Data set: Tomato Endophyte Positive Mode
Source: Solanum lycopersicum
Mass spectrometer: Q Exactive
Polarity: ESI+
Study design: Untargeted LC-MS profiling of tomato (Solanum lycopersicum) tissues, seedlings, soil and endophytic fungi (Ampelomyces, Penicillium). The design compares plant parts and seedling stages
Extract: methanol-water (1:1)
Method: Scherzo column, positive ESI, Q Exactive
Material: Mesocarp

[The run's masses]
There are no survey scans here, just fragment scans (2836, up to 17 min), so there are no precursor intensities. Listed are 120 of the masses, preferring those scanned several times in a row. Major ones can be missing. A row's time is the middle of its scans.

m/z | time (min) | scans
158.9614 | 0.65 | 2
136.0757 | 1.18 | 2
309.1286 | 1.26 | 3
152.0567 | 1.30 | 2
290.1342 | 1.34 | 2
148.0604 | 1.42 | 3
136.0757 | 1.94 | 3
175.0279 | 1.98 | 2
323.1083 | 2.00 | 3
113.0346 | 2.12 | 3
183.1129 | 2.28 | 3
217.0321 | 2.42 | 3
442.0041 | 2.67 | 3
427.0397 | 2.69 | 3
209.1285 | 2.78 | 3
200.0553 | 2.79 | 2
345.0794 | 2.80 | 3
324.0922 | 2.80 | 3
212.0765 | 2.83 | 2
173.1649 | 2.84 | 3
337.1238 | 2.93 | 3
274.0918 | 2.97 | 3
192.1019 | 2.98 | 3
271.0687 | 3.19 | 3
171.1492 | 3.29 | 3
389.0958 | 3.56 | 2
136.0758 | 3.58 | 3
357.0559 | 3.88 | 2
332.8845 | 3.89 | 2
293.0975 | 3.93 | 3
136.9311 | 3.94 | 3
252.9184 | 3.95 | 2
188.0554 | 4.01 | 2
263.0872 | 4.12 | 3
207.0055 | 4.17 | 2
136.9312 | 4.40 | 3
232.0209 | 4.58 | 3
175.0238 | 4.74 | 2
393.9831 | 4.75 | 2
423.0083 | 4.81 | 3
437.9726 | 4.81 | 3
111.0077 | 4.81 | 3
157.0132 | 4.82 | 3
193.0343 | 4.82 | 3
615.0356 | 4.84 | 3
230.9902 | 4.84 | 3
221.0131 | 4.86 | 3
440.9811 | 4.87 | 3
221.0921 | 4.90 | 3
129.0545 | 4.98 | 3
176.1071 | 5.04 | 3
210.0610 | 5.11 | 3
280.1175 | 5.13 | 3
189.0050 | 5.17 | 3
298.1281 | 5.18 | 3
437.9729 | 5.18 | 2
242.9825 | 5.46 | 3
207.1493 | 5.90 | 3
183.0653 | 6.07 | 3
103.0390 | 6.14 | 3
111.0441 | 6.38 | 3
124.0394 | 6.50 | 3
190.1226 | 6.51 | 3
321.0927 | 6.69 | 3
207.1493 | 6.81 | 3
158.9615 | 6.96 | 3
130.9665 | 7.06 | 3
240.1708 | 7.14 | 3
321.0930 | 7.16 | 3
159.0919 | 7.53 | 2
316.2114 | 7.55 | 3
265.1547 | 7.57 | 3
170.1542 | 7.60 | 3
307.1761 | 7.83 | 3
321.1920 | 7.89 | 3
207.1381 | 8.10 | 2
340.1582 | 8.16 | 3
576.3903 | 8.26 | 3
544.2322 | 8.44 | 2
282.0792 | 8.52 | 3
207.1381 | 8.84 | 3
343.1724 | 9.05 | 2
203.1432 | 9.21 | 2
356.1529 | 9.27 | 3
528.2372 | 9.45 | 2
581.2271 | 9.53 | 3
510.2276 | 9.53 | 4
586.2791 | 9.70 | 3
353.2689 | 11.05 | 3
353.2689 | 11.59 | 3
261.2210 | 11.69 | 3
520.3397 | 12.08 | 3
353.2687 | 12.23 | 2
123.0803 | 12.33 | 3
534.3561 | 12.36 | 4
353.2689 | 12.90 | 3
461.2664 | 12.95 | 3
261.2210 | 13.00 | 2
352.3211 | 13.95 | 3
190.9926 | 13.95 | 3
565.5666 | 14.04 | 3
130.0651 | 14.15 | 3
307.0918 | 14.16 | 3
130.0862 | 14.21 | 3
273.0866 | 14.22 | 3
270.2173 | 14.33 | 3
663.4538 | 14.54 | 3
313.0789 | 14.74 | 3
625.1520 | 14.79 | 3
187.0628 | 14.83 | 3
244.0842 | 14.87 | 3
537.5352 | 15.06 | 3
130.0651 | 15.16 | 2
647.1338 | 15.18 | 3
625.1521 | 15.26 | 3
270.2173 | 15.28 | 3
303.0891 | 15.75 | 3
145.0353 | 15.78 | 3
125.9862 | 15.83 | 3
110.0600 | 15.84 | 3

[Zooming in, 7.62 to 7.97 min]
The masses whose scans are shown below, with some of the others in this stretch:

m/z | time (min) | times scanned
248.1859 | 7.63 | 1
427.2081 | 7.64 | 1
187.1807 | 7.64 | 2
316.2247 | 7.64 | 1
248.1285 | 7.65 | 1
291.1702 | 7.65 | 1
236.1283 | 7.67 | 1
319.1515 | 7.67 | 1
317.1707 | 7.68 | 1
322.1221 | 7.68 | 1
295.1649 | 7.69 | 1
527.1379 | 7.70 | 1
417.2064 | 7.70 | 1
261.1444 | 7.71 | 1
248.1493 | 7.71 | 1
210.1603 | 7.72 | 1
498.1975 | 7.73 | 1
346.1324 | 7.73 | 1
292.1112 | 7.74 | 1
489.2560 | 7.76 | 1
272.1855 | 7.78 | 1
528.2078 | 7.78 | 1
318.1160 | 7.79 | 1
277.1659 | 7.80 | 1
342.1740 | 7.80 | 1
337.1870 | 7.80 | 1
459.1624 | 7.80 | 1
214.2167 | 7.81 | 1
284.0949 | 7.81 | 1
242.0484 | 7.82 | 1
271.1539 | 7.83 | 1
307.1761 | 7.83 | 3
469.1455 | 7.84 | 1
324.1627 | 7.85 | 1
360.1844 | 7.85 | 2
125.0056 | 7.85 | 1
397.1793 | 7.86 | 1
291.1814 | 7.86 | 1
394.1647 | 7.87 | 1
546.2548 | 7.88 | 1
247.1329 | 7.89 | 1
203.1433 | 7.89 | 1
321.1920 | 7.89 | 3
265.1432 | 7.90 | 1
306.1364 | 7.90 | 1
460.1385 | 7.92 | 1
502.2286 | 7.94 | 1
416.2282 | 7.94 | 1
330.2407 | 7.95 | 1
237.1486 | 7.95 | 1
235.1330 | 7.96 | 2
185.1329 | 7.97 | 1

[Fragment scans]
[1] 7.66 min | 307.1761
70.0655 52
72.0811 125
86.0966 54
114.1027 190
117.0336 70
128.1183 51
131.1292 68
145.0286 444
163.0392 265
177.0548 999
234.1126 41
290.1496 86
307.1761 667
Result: [M+H]+ of C15H22N4O3. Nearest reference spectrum Feruloyl agmatine, O=C(C=Cc1ccc(O)c(OC)c1)NCCCCN=C(N)N; the fit is partial, so an isomer is as likely.
Peaks: 72.0811 = C4H10N+; 114.1027 = C5H12N3+; 131.1292 = C5H15N4+; 145.0286 = C9H5O2+; 177.0548 = C10H9O3+; 307.1761 = precursor

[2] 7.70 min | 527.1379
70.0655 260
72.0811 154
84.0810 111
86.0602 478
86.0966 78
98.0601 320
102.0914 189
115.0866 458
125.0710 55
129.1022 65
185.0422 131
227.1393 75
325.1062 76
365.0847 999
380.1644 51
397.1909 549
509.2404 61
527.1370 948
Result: Precursor loses C6H10O5 to 365.0847. Fragments with one fitting formula: 129.1022 C6H13N2O+, 125.0710 C6H9N2O+, 115.0866 C5H11N2O+, 102.0914 C5H12NO+, 98.0601 C5H8NO+, 86.0966 C5H12N+, 86.0602 C4H8NO+, 84.0810 C5H10N+, 72.0811 C4H10N+, 70.0655 C4H8N+. Commonly read as 70.0655 (proline immonium), though other structures fit.

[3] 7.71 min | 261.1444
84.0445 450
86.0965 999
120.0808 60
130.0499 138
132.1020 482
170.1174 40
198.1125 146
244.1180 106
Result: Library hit: gamma-Glutamylleucine; C11H20N2O5; [M+H]+; CC(C)CC(NC(=O)CCC(N)C(=O)O)C(=O)O. A positional isomer or stereoisomer could give the same spectrum.
Peaks: 84.0445 = C4H6NO+; 86.0965 = C5H12N+; 130.0499 = C5H8NO3+; 132.1020 = C6H14NO2+; 170.1174 = C9H16NO2+ (C2H5NO3 lost); 198.1125 = C10H16NO3+ (CH5NO2 lost); 244.1180 = C11H18NO5+ (NH3 lost)

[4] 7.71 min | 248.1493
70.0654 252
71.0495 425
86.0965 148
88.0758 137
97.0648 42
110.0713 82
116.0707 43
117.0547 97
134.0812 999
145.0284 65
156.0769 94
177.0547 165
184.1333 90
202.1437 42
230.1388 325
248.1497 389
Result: Likely formula C11H21NO5 ([M+H]+, ion C11H22NO5+).
Peaks: 70.0654 = C4H8N+; 71.0495 = C4H7O+; 86.0965 = C5H12N+; 88.0758 = C4H10NO+; 97.0648 = C6H9O+; 116.0707 = C5H10NO2+; 117.0547 = C5H9O3+; 134.0812 = C5H12NO3+; 184.1333 = C10H18NO2+ (CH2O2 + H2O lost); 202.1437 = C10H20NO3+ (CH2O2 lost); 230.1388 = C11H20NO4+ (H2O lost); 248.1497 = precursor

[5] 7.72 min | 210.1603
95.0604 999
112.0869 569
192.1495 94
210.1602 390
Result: Likely formula C11H19N3O ([M+H]+, ion C11H20N3O+).
Peaks: 95.0604 = C5H7N2+; 112.0869 = C5H10N3+ (C6H10O lost); 192.1495 = C11H18N3+ (H2O lost); 210.1602 = precursor

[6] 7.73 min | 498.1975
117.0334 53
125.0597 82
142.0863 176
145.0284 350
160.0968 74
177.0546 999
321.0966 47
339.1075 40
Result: Ion formula C23H32NO11+; adduct and structure open.
Peaks: 117.0334 = C8H5O+; 125.0597 = C7H9O2+; 142.0863 = C7H12NO2+; 145.0284 = C9H5O2+; 160.0968 = C7H14NO3+; 177.0546 = C10H9O3+; 321.0966 = C16H17O7+; 339.1075 = C16H19O8+

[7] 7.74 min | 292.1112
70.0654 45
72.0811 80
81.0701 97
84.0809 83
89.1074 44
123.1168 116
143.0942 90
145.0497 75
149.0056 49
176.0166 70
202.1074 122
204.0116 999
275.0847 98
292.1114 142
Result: Tentative composition C14H18N3O2S+.
Peaks: 70.0654 = C4H8N+; 72.0811 = C4H10N+; 81.0701 = C6H9+; 84.0809 = C5H10N+; 89.1074 = C4H13N2+; 123.1168 = C9H15+; 149.0056 = C8H5OS+; 176.0166 = C9H6NOS+; 204.0116 = C10H6NO2S+ (C4H12N2 lost); 275.0847 = C14H15N2O2S+ (NH3 lost); 292.1114 = precursor

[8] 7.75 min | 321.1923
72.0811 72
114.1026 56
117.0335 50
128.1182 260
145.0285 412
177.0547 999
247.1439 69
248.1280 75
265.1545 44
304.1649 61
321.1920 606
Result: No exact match. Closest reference: Feruloyl agmatine, COc1cc(C=CC(=O)NCCCCN=C(N)N)ccc1O ([M+H]+ 307.1765), shifted by +14.0157 (+CH2). Likely C16H24N4O3, observed as [M+H]+. Treat the relationship as a lead only.
Peaks: 114.1026 = C5H12N3+; 117.0335 = C8H5O+; 128.1182 = C6H14N3+; 145.0285 = C9H5O2+; 177.0547 = C10H9O3+; 247.1439 = C14H19N2O2+ (C2H6N2O lost); 248.1280 = C14H18NO3+ (C2H7N3 lost); 304.1649 = C16H22N3O3+ (NH3 lost); 321.1920 = precursor

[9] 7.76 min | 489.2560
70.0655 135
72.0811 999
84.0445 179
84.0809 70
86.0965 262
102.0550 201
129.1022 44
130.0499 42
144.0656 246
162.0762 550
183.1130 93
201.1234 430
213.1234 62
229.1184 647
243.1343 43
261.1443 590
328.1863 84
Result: Likely formula C21H36N4O9 ([M+H]+, ion C21H37N4O9+).
Peaks: 70.0655 = C4H8N+; 72.0811 = C4H10N+; 84.0445 = C4H6NO+; 84.0809 = C5H10N+; 86.0965 = C5H12N+; 102.0550 = C4H8NO2+; 129.1022 = C6H13N2O+; 130.0499 = C5H8NO3+; 144.0656 = C6H10NO3+; 162.0762 = C6H12NO4+; 183.1130 = C9H15N2O2+; 201.1234 = C9H17N2O3+; 213.1234 = C10H17N2O3+; 229.1184 = C10H17N2O4+; 243.1343 = C11H19N2O4+; 261.1443 = C11H21N2O5+; 328.1863 = C15H26N3O5+

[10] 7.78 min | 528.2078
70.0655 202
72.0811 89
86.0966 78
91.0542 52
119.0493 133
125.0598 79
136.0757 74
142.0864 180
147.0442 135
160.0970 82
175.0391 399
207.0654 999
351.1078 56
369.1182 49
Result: Ion formula C24H34NO12+; adduct and structure open.
Peaks: 70.0655 = C4H8N+; 72.0811 = C4H10N+; 86.0966 = C5H12N+; 91.0542 = C7H7+; 119.0493 = C8H7O+; 125.0598 = C7H9O2+; 136.0757 = C8H10NO+; 142.0864 = C7H12NO2+; 147.0442 = C9H7O2+; 160.0970 = C7H14NO3+; 175.0391 = C10H7O3+; 207.0654 = C11H11O4+; 351.1078 = C17H19O8+; 369.1182 = C17H21O9+

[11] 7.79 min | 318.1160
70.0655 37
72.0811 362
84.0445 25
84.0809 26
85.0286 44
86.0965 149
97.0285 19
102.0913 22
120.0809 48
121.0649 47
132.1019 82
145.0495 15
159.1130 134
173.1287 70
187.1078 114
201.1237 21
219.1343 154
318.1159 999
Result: Fragments with one fitting formula: 159.1130 C7H15N2O2+, 132.1019 C6H14NO2+, 121.0649 C8H9O+, 120.0809 C8H10N+, 102.0913 C5H12NO+, 97.0285 C5H5O2+, 86.0965 C5H12N+, 85.0286 C4H5O2+, 84.0809 C5H10N+, 84.0445 C4H6NO+, 72.0811 C4H10N+, 70.0655 C4H8N+. Commonly read as 86.0965 (leucine or isoleucine immonium), though other structures fit.

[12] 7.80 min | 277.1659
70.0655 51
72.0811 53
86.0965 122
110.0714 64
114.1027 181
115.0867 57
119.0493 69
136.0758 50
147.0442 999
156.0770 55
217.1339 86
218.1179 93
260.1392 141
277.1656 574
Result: C14H20N4O2, [M+H]+: Coumaroyl agmatine or an isomer (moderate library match). NC(N)=NCCCCNC(=O)C=Cc1ccc(O)cc1.
Peaks: 72.0811 = C4H10N+; 114.1027 = C5H12N3+; 115.0867 = C5H11N2O+; 119.0493 = C8H7O+; 147.0442 = C9H7O2+; 217.1339 = C13H17N2O+ (CH4N2O lost); 218.1179 = C13H16NO2+ (CH5N3 lost); 260.1392 = C14H18N3O2+ (NH3 lost); 277.1656 = precursor

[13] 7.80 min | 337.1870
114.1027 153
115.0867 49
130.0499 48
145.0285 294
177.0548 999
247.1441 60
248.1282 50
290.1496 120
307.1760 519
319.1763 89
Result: Likely formula C16H24N4O4 ([M+H]+, ion C16H25N4O4+).
Peaks: 114.1027 = C5H12N3+; 115.0867 = C5H11N2O+; 130.0499 = C5H8NO3+; 145.0285 = C9H5O2+; 177.0548 = C10H9O3+; 247.1441 = C14H19N2O2+ (C2H6N2O2 lost); 248.1282 = C14H18NO3+ (C2H7N3O lost); 290.1496 = C15H20N3O3+ (CH5NO lost); 307.1760 = C15H23N4O3+ (CH2O lost); 319.1763 = C16H23N4O3+ (H2O lost)

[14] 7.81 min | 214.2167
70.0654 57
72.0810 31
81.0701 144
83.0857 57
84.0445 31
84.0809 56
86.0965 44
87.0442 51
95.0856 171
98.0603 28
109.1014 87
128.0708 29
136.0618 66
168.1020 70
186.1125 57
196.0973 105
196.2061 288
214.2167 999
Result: Ion formula C13H28NO+; adduct and structure open.
Peaks: 70.0654 = C4H8N+; 72.0810 = C4H10N+; 81.0701 = C6H9+; 83.0857 = C6H11+; 84.0809 = C5H10N+; 86.0965 = C5H12N+; 95.0856 = C7H11+; 109.1014 = C8H13+; 196.2061 = C13H26N+ (H2O lost); 214.2167 = precursor

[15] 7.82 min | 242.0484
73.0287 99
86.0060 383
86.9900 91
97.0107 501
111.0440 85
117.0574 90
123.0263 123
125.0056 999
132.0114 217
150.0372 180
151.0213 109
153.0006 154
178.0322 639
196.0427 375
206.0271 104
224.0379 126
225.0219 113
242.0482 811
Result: Ion formula C10H12NO4S+; adduct and structure open.
Peaks: 73.0287 = C3H5O2+; 86.0060 = C3H4NS+; 86.9900 = C3H3OS+; 97.0107 = C5H5S+; 111.0440 = C6H7O2+; 123.0263 = C7H7S+; 125.0056 = C6H5OS+; 132.0114 = C4H6NO2S+; 150.0372 = C8H8NS+ (C2H4O4 lost); 151.0213 = C8H7OS+ (C2H5NO3 lost); 153.0006 = C7H5O2S+ (C3H7NO2 lost); 178.0322 = C9H8NOS+ (CH2O2 + H2O lost); 196.0427 = C9H10NO2S+ (CH2O2 lost); 206.0271 = C10H8NO2S+ (2 H2O lost); 224.0379 = C10H10NO3S+ (H2O lost); 225.0219 = C10H9O4S+ (NH3 lost); 242.0482 = precursor

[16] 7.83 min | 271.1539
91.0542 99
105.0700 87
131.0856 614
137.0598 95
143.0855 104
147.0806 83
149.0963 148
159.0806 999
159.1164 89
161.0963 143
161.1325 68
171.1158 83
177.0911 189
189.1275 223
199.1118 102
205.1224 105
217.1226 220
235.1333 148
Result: Ion formula C14H23O5+; adduct and structure open.
Peaks: 91.0542 = C7H7+; 105.0700 = C8H9+; 131.0856 = C10H11+; 137.0598 = C8H9O2+; 143.0855 = C11H11+; 147.0806 = C10H11O+; 149.0963 = C10H13O+; 159.0806 = C11H11O+; 159.1164 = C12H15+; 161.0963 = C11H13O+; 161.1325 = C12H17+; 177.0911 = C11H13O2+; 189.1275 = C13H17O+; 199.1118 = C14H15O+; 205.1224 = C13H17O2+; 217.1226 = C14H17O2+ (3 H2O lost); 235.1333 = C14H19O3+ (2 H2O lost)

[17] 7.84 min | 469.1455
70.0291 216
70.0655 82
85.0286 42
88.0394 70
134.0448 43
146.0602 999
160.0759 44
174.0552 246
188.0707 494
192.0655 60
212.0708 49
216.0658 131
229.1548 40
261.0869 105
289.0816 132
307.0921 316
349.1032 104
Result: Likely formula C20H24N2O11 ([M+H]+, ion C20H25N2O11+).
Peaks: 70.0291 = C3H4NO+; 70.0655 = C4H8N+; 85.0286 = C4H5O2+; 88.0394 = C3H6NO2+; 134.0448 = C4H8NO4+; 146.0602 = C9H8NO+; 160.0759 = C10H10NO+; 174.0552 = C10H8NO2+; 188.0707 = C11H10NO2+; 192.0655 = C10H10NO3+; 212.0708 = C13H10NO2+; 216.0658 = C12H10NO3+; 261.0869 = C13H13N2O4+; 289.0816 = C14H13N2O5+; 307.0921 = C14H15N2O6+; 349.1032 = C16H17N2O7+
Possible structures for C20H24N2O11 [M+H]+ (probability): O=C(O)CC(NC(=O)CC1C(=O)N(C2OC(CO)C(O)C(O)C2O)c2ccccc21)C(=O)O 0.19; something else 0.81

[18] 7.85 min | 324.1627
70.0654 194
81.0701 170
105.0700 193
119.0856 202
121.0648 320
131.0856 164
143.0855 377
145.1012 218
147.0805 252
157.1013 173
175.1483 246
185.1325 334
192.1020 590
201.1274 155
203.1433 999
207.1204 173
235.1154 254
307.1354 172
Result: Tentative composition C17H26NO3S+.
Peaks: 70.0654 = C4H8N+; 81.0701 = C6H9+; 105.0700 = C8H9+; 119.0856 = C9H11+; 121.0648 = C8H9O+; 131.0856 = C10H11+; 143.0855 = C11H11+; 145.1012 = C11H13+; 147.0805 = C10H11O+; 157.1013 = C12H13+; 175.1483 = C13H19+; 185.1325 = C14H17+; 192.1020 = C11H14NO2+; 201.1274 = C14H17O+; 203.1433 = C14H19O+; 207.1204 = C13H19S+; 235.1154 = C14H19OS+ (C3H7NO2 lost); 307.1354 = C17H23O3S+ (NH3 lost)

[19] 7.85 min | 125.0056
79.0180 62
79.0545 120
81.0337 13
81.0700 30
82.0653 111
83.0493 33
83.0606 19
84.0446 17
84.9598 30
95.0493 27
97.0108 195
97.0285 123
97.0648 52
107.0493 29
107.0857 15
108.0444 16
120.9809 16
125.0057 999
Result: Tentative composition C6H5OS+.

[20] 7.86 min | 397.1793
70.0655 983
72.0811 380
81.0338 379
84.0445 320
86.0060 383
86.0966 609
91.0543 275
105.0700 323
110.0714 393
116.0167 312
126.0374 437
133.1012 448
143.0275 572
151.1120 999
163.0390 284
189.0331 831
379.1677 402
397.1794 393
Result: Precursor loses H2O to 379.1677. Ranked ion formulas (unconfirmed): C19H29N2O5S+, score 0.85. If right, neutral C19H28N2O5S, [M+H]+. If C19H29N2O5S+: fragments: 379.1677 C19H27N2O4S+, 163.0390 C9H7O3+, 151.1120 C10H15O+, 143.0275 C5H7N2OS+, 133.1012 C10H13+, 126.0374 C6H8NS+, 116.0167 C4H6NOS+, 105.0700 C8H9+, 91.0543 C7H7+, 86.0966 C5H12N+, 86.0060 C3H4NS+, 84.0445 C4H6NO+, 81.0338 C5H5O+, 72.0811 C4H10N+, 70.0655 C4H8N+.

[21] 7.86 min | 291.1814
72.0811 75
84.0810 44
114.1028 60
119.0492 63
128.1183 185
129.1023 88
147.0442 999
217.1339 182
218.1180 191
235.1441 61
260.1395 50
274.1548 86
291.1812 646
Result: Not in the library, but it fragments like Coumaroyl agmatine (NC(N)=NCCCCNC(=O)C=Cc1ccc(O)cc1) offset by +14.0157 = +CH2. So [M+H]+ of C15H22N4O2. The scaffold is a hypothesis.
Peaks: 72.0811 = C4H10N+; 114.1028 = C5H12N3+; 119.0492 = C8H7O+; 128.1183 = C6H14N3+; 129.1023 = C6H13N2O+; 147.0442 = C9H7O2+; 217.1339 = C13H17N2O+ (C2H6N2O lost); 218.1180 = C13H16NO2+ (C2H7N3 lost); 235.1441 = C13H19N2O2+ (C2H4N2 lost); 260.1395 = C14H18N3O2+ (CH5N lost); 274.1548 = C15H20N3O2+ (NH3 lost); 291.1812 = precursor

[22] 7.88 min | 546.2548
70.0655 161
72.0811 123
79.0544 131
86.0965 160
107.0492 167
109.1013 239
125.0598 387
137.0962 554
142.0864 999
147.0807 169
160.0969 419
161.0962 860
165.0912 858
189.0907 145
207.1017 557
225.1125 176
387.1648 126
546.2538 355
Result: Ion formula C25H40NO12+; adduct and structure open.
Peaks: 70.0655 = C4H8N+; 72.0811 = C4H10N+; 79.0544 = C6H7+; 86.0965 = C5H12N+; 107.0492 = C7H7O+; 109.1013 = C8H13+; 125.0598 = C7H9O2+; 137.0962 = C9H13O+; 142.0864 = C7H12NO2+; 147.0807 = C10H11O+; 160.0969 = C7H14NO3+; 161.0962 = C11H13O+; 165.0912 = C10H13O2+; 189.0907 = C12H13O2+; 207.1017 = C12H15O3+; 225.1125 = C12H17O4+; 387.1648 = C18H27O9+; 546.2538 = precursor

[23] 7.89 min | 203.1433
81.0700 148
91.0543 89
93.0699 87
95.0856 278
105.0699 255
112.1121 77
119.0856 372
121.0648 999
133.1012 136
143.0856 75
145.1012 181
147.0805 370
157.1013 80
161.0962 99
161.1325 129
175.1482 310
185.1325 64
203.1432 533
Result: Ion formula C14H19O+; adduct and structure open.
Peaks: 81.0700 = C6H9+; 91.0543 = C7H7+; 93.0699 = C7H9+; 95.0856 = C7H11+; 105.0699 = C8H9+ (C6H10O lost); 119.0856 = C9H11+ (C5H8O lost); 121.0648 = C8H9O+ (C6H10 lost); 133.1012 = C10H13+ (C4H6O lost); 143.0856 = C11H11+ (C3H8O lost); 145.1012 = C11H13+ (C3H6O lost); 147.0805 = C10H11O+ (C4H8 lost); 157.1013 = C12H13+ (C2H6O lost); 161.0962 = C11H13O+ (C3H6 lost); 161.1325 = C12H17+ (C2H2O lost); 175.1482 = C13H19+ (CO lost); 185.1325 = C14H17+ (H2O lost); 203.1432 = precursor

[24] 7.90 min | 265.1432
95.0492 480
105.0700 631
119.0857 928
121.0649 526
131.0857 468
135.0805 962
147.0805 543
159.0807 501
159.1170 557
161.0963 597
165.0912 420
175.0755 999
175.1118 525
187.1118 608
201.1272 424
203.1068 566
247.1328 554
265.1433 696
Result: Ion formula C15H21O4+; adduct and structure open.
Peaks: 95.0492 = C6H7O+; 105.0700 = C8H9+; 119.0857 = C9H11+; 121.0649 = C8H9O+; 131.0857 = C10H11+; 135.0805 = C9H11O+; 147.0805 = C10H11O+; 159.0807 = C11H11O+; 159.1170 = C12H15+; 161.0963 = C11H13O+; 165.0912 = C10H13O2+; 175.0755 = C11H11O2+ (C4H10O2 lost); 175.1118 = C12H15O+ (C3H6O3 lost); 187.1118 = C13H15O+ (C2H6O3 lost); 201.1272 = C14H17O+ (CH2O2 + H2O lost); 203.1068 = C13H15O2+ (C2H6O2 lost); 247.1328 = C15H19O3+ (H2O lost); 265.1433 = precursor

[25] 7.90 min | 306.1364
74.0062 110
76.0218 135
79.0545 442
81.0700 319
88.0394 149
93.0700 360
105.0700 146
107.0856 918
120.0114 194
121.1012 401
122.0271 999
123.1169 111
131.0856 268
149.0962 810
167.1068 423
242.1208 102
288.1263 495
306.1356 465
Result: Likely formula C13H23NO5S ([M+H]+, ion C13H24NO5S+).
Peaks: 74.0062 = C2H4NS+; 76.0218 = C2H6NS+; 79.0545 = C6H7+; 81.0700 = C6H9+; 88.0394 = C3H6NO2+; 93.0700 = C7H9+; 105.0700 = C8H9+; 107.0856 = C8H11+; 120.0114 = C3H6NO2S+; 121.1012 = C9H13+; 122.0271 = C3H8NO2S+; 123.1169 = C9H15+; 131.0856 = C10H11+; 149.0962 = C10H13O+; 167.1068 = C10H15O2+; 242.1208 = C12H20NO2S+ (CH2O2 + H2O lost); 288.1263 = C13H22NO4S+ (H2O lost); 306.1356 = precursor

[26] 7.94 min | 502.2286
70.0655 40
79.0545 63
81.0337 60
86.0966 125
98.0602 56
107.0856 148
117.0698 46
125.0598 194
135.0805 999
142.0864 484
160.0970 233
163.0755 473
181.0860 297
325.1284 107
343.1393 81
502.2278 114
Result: Tentative composition C23H36NO11+.
Peaks: 70.0655 = C4H8N+; 79.0545 = C6H7+; 81.0337 = C5H5O+; 86.0966 = C5H12N+; 98.0602 = C5H8NO+; 107.0856 = C8H11+; 117.0698 = C9H9+; 125.0598 = C7H9O2+; 135.0805 = C9H11O+; 142.0864 = C7H12NO2+; 160.0970 = C7H14NO3+; 163.0755 = C10H11O2+; 181.0860 = C10H13O3+; 325.1284 = C16H21O7+; 343.1393 = C16H23O8+; 502.2278 = precursor

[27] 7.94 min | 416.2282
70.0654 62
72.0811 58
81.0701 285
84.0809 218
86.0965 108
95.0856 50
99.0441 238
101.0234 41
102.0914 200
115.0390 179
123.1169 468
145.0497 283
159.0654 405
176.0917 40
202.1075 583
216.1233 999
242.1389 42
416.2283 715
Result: Likely formula C20H33NO8 ([M+H]+, ion C20H34NO8+).
Peaks: 70.0654 = C4H8N+; 72.0811 = C4H10N+; 81.0701 = C6H9+; 84.0809 = C5H10N+; 86.0965 = C5H12N+; 95.0856 = C7H11+; 99.0441 = C5H7O2+; 101.0234 = C4H5O3+; 102.0914 = C5H12NO+; 115.0390 = C5H7O3+; 123.1169 = C9H15+; 145.0497 = C6H9O4+; 159.0654 = C7H11O4+; 176.0917 = C7H14NO4+; 202.1075 = C9H16NO4+; 216.1233 = C10H18NO4+; 242.1389 = C12H20NO4+; 416.2283 = precursor

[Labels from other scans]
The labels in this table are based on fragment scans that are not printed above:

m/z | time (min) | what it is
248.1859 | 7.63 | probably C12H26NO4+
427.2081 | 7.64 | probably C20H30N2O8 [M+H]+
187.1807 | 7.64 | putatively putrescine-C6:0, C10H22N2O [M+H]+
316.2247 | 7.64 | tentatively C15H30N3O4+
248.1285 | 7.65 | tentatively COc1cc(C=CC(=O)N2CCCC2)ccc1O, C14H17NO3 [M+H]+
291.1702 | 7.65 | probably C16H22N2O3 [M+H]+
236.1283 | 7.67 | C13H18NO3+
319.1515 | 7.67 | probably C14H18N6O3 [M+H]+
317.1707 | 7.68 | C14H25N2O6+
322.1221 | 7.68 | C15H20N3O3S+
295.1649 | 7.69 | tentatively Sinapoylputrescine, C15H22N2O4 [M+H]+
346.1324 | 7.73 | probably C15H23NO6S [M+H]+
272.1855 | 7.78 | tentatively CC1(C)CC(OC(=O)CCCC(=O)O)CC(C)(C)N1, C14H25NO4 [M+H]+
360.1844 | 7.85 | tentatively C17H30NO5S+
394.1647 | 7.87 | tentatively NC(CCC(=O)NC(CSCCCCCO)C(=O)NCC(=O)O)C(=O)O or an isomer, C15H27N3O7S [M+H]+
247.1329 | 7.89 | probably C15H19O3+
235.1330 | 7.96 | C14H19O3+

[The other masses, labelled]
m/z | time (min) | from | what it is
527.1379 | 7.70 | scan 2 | unknown
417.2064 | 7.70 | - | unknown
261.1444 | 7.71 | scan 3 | putatively gamma-Glutamylleucine or an isomer, C11H20N2O5 [M+H]+
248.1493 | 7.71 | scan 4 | probably C11H21NO5 [M+H]+
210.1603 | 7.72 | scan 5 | probably C11H19N3O [M+H]+
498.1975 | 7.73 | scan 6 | C23H32NO11+
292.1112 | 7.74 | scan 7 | tentatively C14H18N3O2S+
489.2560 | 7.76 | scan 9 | probably C21H36N4O9 [M+H]+
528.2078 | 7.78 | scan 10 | C24H34NO12+
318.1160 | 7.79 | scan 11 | unknown
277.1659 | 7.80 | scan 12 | tentatively Coumaroyl agmatine or an isomer, C14H20N4O2 [M+H]+
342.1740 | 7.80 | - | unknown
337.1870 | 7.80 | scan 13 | probably C16H24N4O4 [M+H]+
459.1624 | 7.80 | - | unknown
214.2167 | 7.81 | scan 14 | C13H28NO+
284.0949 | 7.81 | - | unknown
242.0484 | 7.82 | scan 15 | C10H12NO4S+
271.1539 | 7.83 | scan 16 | C14H23O5+
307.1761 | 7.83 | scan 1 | tentatively Feruloyl agmatine or an isomer, C15H22N4O3 [M+H]+
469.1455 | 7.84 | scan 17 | probably C20H24N2O11 [M+H]+
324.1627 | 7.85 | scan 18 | tentatively C17H26NO3S+
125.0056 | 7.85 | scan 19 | tentatively C6H5OS+
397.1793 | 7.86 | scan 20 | unknown
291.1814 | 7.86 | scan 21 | probably C15H22N4O2 [M+H]+
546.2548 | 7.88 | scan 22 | C25H40NO12+
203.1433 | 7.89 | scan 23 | C14H19O+
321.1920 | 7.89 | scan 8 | probably C16H24N4O3 [M+H]+
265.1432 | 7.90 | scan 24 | C15H21O4+
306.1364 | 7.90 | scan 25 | probably C13H23NO5S [M+H]+
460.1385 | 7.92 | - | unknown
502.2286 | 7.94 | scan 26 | tentatively C23H36NO11+
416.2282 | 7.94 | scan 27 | probably C20H33NO8 [M+H]+
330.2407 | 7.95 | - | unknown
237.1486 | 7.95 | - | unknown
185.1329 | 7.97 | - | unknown